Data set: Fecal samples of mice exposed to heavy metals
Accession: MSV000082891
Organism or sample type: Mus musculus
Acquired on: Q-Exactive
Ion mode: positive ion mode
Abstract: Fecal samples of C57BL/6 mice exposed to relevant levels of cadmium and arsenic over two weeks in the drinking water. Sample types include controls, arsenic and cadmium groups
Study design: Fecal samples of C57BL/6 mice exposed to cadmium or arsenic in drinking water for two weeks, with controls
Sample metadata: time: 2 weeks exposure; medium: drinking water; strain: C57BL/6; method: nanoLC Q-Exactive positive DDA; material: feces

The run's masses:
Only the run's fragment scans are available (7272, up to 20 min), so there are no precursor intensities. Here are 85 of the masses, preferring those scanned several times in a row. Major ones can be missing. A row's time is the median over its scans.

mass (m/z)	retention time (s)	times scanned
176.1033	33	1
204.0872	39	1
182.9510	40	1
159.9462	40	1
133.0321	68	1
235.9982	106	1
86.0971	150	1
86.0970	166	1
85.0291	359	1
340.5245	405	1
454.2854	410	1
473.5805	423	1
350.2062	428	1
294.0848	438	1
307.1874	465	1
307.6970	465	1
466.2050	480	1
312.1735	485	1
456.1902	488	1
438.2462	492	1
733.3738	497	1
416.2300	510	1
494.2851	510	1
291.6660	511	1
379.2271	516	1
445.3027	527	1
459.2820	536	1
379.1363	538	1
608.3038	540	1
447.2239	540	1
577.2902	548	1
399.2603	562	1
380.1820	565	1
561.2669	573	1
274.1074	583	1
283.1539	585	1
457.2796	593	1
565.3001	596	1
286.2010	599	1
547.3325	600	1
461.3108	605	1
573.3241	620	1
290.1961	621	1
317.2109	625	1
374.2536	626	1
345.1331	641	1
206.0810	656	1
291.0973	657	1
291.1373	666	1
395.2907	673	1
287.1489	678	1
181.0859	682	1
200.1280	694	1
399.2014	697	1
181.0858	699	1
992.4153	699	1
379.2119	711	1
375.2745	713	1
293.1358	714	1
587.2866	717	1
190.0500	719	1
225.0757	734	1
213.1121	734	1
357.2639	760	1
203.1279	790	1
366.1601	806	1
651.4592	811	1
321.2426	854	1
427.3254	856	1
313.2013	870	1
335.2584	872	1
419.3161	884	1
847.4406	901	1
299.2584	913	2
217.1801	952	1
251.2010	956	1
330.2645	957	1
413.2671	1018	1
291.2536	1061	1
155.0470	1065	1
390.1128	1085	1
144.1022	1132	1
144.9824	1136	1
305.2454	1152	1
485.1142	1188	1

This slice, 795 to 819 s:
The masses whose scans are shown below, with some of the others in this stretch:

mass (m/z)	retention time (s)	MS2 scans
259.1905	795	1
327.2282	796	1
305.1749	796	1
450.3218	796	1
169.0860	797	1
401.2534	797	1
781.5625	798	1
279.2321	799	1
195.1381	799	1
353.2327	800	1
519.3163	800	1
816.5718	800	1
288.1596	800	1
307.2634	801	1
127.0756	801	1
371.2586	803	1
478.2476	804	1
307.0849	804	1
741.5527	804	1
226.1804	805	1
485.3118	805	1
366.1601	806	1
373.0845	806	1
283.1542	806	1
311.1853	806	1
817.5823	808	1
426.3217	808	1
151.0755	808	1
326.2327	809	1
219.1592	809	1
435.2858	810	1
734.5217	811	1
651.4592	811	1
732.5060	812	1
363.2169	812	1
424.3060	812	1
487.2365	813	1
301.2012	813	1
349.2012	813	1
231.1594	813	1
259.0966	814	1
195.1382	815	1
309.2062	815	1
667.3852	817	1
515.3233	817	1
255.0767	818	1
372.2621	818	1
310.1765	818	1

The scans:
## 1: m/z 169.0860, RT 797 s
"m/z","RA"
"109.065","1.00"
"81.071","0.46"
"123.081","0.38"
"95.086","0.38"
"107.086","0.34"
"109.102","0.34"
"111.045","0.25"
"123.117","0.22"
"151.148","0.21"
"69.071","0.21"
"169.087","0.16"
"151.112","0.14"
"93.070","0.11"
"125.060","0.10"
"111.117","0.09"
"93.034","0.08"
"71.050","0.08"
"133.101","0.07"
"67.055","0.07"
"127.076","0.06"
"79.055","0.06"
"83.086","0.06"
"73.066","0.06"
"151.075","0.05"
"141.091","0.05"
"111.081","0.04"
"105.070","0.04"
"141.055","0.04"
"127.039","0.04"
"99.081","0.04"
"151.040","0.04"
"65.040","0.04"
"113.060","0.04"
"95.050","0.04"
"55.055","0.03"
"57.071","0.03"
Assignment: Losses from the precursor: CH2O2 to 123.081, C2H4O2 to 109.065, C2H2O3 to 95.086. Composition C9H13O3+; not identified further. A better scan would help confirm this. Confidence 0.97.

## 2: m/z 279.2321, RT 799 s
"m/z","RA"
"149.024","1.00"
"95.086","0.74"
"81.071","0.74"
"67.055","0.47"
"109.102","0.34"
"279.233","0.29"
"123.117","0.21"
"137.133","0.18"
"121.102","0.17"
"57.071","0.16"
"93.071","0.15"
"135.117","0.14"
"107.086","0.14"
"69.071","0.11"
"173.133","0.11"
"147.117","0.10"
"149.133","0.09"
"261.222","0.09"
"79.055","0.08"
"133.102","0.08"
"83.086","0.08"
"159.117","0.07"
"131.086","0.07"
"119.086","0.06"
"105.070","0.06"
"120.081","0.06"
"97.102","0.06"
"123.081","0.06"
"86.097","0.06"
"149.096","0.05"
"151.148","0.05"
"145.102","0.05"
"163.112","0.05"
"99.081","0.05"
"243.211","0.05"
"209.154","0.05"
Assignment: Composition C18H31O2+; not identified further. Confidence 1.00.

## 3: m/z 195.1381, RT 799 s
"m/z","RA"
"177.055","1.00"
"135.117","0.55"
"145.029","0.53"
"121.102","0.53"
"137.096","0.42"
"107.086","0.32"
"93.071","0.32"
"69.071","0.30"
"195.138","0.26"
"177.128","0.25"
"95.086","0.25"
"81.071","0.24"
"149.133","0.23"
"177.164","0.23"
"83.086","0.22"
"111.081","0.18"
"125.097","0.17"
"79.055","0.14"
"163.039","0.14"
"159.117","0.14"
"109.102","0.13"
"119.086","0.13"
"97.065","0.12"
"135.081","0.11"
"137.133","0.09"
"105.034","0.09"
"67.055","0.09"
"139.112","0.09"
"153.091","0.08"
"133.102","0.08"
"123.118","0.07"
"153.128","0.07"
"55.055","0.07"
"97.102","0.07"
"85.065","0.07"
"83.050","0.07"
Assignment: Losses from the precursor: H2O to 177.128, 2 H2O to 159.117, CH2O2 to 149.133, C2H4O2 to 135.117. Composition C12H19O2+; not identified further. Confidence 1.00.

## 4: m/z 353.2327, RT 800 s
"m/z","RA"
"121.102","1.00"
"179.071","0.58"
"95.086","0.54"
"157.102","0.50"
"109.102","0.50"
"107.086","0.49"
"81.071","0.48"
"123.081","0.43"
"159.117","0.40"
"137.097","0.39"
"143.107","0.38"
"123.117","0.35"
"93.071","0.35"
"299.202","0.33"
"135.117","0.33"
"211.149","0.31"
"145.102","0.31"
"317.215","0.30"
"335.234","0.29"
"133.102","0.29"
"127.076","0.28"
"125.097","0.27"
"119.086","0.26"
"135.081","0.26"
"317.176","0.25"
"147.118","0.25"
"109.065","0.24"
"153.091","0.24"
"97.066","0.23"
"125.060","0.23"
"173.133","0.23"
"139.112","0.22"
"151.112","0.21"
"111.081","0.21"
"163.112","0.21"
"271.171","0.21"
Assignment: Losses from the precursor: 3 H2O to 299.202. Likely formula C20H32O5 ([M+H]+, ion C20H33O5+). Confidence 0.86.

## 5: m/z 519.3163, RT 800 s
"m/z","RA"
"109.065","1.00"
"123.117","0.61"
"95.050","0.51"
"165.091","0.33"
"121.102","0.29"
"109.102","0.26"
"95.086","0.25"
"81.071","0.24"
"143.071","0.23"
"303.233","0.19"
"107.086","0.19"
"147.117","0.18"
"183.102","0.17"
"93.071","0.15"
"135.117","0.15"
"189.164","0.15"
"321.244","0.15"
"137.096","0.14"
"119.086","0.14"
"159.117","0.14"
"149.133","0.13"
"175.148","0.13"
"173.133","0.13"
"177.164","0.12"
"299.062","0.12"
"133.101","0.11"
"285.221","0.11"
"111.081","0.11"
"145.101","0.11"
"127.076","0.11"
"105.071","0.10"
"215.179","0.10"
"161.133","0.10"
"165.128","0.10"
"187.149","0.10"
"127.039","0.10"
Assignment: Small ions: 123.117 C9H15+, 121.102 C9H13+, 109.102 C8H13+, 109.065 C7H9O+, 95.050 C6H7O+. Candidate ion formulas, none certain: C26H47O10+, score 0.79. Top candidate: [M+H]+ of C26H46O10. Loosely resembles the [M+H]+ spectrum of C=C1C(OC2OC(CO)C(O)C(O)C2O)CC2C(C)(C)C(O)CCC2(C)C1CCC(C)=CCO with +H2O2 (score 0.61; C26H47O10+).

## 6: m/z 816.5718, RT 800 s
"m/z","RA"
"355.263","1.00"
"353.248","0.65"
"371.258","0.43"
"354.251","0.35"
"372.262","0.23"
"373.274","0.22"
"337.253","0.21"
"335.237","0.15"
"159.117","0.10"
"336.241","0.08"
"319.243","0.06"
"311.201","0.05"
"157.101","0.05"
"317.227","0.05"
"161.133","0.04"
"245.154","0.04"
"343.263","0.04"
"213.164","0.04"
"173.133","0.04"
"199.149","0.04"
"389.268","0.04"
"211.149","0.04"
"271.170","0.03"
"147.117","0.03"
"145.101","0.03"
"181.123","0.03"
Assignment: Small ions: 159.117 C12H15+, 157.101 C12H13+.

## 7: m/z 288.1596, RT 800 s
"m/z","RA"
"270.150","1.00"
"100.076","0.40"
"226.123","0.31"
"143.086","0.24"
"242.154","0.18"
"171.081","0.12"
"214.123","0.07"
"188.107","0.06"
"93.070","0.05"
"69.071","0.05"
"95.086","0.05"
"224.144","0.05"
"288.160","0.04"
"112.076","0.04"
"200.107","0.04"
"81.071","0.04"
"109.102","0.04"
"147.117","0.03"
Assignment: Composition C17H22NO3+; not identified further. Confidence 1.00.

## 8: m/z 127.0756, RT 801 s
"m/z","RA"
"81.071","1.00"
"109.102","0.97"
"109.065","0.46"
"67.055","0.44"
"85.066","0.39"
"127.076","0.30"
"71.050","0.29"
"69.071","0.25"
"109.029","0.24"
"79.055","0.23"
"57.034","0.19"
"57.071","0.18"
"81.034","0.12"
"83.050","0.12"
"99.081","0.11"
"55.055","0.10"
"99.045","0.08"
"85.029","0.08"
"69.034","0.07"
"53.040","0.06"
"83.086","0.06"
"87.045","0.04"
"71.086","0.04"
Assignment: Losses from the precursor: H2O to 109.065, C2H2O to 85.066, CH2O2 to 81.071, C2H4O2 to 67.055. Likely formula C7H10O2 ([M+H]+, ion C7H11O2+). Confidence 0.88.

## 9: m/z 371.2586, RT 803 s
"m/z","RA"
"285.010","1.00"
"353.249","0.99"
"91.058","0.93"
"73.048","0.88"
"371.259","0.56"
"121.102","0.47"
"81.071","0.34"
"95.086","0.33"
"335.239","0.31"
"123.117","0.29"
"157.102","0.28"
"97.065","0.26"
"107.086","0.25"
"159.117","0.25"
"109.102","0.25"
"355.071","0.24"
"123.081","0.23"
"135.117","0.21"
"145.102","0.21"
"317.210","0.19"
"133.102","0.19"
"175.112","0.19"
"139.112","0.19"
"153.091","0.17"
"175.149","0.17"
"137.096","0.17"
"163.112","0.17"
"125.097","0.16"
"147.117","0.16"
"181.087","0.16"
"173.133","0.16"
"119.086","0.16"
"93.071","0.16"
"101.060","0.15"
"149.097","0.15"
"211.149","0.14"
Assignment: Losses from the precursor: H2O to 353.249, 2 H2O to 335.239. Likely formula C24H38O5 ([M+H-2H2O]+, ion C24H35O3+). Confidence 0.74.

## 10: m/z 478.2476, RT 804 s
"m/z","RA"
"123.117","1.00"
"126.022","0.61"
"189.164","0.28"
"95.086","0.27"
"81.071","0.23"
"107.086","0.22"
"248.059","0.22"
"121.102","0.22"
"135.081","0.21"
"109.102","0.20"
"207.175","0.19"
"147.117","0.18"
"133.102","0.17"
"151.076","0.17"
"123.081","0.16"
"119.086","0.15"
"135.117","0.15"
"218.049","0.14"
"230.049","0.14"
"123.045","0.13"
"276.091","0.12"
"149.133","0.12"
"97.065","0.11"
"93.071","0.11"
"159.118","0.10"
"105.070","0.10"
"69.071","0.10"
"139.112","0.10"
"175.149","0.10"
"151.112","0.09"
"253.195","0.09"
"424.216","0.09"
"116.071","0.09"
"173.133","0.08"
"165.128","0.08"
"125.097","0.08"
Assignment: Ion formula probably C22H40NO8S+. Confidence 0.78.

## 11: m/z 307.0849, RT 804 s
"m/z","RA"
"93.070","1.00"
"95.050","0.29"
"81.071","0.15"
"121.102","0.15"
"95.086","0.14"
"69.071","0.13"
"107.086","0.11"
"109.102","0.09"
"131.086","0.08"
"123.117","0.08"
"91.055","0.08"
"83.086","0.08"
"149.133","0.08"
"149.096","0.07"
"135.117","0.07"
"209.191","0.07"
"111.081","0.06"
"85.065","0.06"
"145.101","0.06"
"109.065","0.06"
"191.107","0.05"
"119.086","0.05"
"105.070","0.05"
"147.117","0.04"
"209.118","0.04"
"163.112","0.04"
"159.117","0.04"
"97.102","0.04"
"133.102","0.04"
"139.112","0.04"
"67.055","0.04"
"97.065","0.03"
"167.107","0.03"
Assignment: Likely formula C12H18O7S ([M+H]+, ion C12H19O7S+). Confidence 0.78.

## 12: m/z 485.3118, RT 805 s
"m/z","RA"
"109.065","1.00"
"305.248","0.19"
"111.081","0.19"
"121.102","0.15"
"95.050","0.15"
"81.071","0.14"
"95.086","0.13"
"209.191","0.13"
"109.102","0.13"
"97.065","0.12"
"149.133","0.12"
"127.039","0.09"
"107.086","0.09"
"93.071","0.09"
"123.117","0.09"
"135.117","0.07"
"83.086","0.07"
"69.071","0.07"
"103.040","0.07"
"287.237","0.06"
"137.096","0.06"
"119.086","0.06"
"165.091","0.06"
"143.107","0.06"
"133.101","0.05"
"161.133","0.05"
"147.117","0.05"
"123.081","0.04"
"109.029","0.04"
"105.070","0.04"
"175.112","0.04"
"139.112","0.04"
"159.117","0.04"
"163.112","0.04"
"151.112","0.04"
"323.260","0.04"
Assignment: Losses from the precursor: C6H12O6 to 305.248. Ion formula probably C26H45O8+. Confidence 0.81.

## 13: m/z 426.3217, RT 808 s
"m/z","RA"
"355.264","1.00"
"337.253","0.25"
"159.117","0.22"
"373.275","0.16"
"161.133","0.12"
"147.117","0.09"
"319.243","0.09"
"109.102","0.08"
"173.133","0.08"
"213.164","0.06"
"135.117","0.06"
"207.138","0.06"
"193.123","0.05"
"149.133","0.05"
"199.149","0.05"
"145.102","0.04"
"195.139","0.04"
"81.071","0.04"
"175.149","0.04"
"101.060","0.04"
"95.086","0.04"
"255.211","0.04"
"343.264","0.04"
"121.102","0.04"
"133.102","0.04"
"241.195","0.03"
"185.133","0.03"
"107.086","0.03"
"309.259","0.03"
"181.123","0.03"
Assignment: Likely Muricholic acid, CC(CCC(=O)O)C1CCC2C3C(O)C(O)C4CC(O)CCC4(C)C3CCC12C (C24H40O5, [M+NH4]+). Confidence 0.73.
Possible structures for C24H40O5 [M+NH4]+ (probability): Muricholic acid, CC(CCC(=O)O)C1CCC2C3C(O)C(O)C4CC(O)CCC4(C)C3CCC12C (73%) | CC(CCC(=O)O)C1CCC2C3C(O)CC4CC(O)CCC4(C)C3C(O)CC12C (5%) | other (22%)

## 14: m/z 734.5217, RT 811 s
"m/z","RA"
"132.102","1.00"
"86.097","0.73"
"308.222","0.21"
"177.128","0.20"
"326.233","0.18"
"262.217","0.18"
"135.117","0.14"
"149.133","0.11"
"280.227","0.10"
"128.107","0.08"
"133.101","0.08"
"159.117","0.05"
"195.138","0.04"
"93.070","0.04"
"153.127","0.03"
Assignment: Small ions: 149.133 C11H17+, 135.117 C10H15+, 133.101 C10H13+, 86.097 C5H12N+. Possible markers: 86.097 (leucine or isoleucine immonium). Candidate ion formulas, none certain: C42H72NO9+, score 0.77. Top candidate: [M+H]+ of C42H71NO9.

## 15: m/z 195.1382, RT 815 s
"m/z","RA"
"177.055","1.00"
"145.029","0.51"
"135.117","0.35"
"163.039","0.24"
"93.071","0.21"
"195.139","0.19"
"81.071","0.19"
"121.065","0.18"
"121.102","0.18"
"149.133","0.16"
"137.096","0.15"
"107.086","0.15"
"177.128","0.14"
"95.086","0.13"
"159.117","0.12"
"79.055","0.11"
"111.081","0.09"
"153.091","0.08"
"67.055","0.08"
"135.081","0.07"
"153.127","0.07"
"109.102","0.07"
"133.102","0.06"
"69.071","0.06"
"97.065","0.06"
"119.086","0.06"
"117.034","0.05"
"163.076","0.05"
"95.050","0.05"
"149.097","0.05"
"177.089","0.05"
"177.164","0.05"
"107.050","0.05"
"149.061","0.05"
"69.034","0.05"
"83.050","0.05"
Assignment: Losses from the precursor: H2O to 177.128, 2 H2O to 159.117, CH2O2 to 149.133, C2H4O2 to 135.117. Composition C12H19O2+; not identified further. Confidence 1.00.

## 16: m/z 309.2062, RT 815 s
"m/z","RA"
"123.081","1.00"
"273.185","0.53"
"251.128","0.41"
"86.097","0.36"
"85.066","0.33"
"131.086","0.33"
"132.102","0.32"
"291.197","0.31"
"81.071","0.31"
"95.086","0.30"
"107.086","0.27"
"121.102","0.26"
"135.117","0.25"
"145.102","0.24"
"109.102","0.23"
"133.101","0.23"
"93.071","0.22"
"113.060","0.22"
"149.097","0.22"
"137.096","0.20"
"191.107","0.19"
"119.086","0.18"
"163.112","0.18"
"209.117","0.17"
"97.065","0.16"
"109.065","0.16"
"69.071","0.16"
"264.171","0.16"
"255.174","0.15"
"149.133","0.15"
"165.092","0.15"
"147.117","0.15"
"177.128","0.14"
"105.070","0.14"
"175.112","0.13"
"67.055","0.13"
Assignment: Losses from the precursor: H2O to 291.197, 2 H2O to 273.185, 3 H2O to 255.174. Small ions: 131.086 C10H11+, 123.081 C8H11O+, 86.097 C5H12N+, 85.066 C5H9O+, 81.071 C6H9+. Possible markers: 86.097 (leucine or isoleucine immonium).

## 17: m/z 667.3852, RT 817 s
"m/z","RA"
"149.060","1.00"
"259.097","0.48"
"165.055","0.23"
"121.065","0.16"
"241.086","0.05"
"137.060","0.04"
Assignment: Candidate ion formulas, none certain: C39H55O9+, score 0.76. Top candidate: [M+H]+ of C39H54O9.

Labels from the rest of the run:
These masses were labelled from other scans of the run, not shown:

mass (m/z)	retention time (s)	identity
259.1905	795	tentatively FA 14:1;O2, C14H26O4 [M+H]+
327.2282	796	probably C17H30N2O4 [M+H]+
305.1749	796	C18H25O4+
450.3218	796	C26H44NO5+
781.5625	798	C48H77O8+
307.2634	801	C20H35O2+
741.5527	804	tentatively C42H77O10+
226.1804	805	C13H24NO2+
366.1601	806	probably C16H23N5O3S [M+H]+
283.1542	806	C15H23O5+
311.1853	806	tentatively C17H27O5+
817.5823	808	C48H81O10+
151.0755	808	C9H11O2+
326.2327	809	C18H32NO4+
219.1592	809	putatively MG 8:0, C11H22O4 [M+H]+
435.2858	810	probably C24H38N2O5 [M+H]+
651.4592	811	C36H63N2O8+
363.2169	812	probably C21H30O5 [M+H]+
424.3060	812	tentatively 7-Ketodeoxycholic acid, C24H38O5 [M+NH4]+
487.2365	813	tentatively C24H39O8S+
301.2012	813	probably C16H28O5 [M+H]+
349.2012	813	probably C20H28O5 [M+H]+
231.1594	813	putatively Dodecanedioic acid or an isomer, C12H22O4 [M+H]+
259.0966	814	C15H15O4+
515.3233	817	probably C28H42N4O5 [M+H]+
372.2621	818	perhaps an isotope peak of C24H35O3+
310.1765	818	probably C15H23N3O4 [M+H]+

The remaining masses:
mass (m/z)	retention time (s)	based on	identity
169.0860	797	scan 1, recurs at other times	probably C9H13O3+ (perhaps background, or a peak's tail)
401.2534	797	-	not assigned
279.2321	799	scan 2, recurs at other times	C18H31O2+ (perhaps background, or a peak's tail)
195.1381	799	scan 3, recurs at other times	C12H19O2+ (perhaps background, or a peak's tail)
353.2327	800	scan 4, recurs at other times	probably C20H32O5 [M+H]+ (perhaps background, or a peak's tail)
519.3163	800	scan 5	not assigned
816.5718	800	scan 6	not assigned
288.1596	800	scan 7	C17H22NO3+
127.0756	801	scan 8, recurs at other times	probably C7H10O2 [M+H]+ (perhaps background, or a peak's tail)
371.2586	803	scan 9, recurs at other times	probably C24H38O5 [M+H-2H2O]+ (perhaps background, or a peak's tail)
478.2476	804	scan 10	tentatively C22H40NO8S+
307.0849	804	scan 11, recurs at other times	probably C12H18O7S [M+H]+ (perhaps background, or a peak's tail)
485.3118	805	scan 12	tentatively C26H45O8+
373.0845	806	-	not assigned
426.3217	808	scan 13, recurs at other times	likely Muricholic acid, C24H40O5 [M+NH4]+ (perhaps background, or a peak's tail)
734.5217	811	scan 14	not assigned
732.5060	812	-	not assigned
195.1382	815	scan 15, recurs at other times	C12H19O2+ (perhaps background, or a peak's tail)
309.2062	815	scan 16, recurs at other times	not assigned (perhaps background, or a peak's tail)
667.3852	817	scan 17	not assigned
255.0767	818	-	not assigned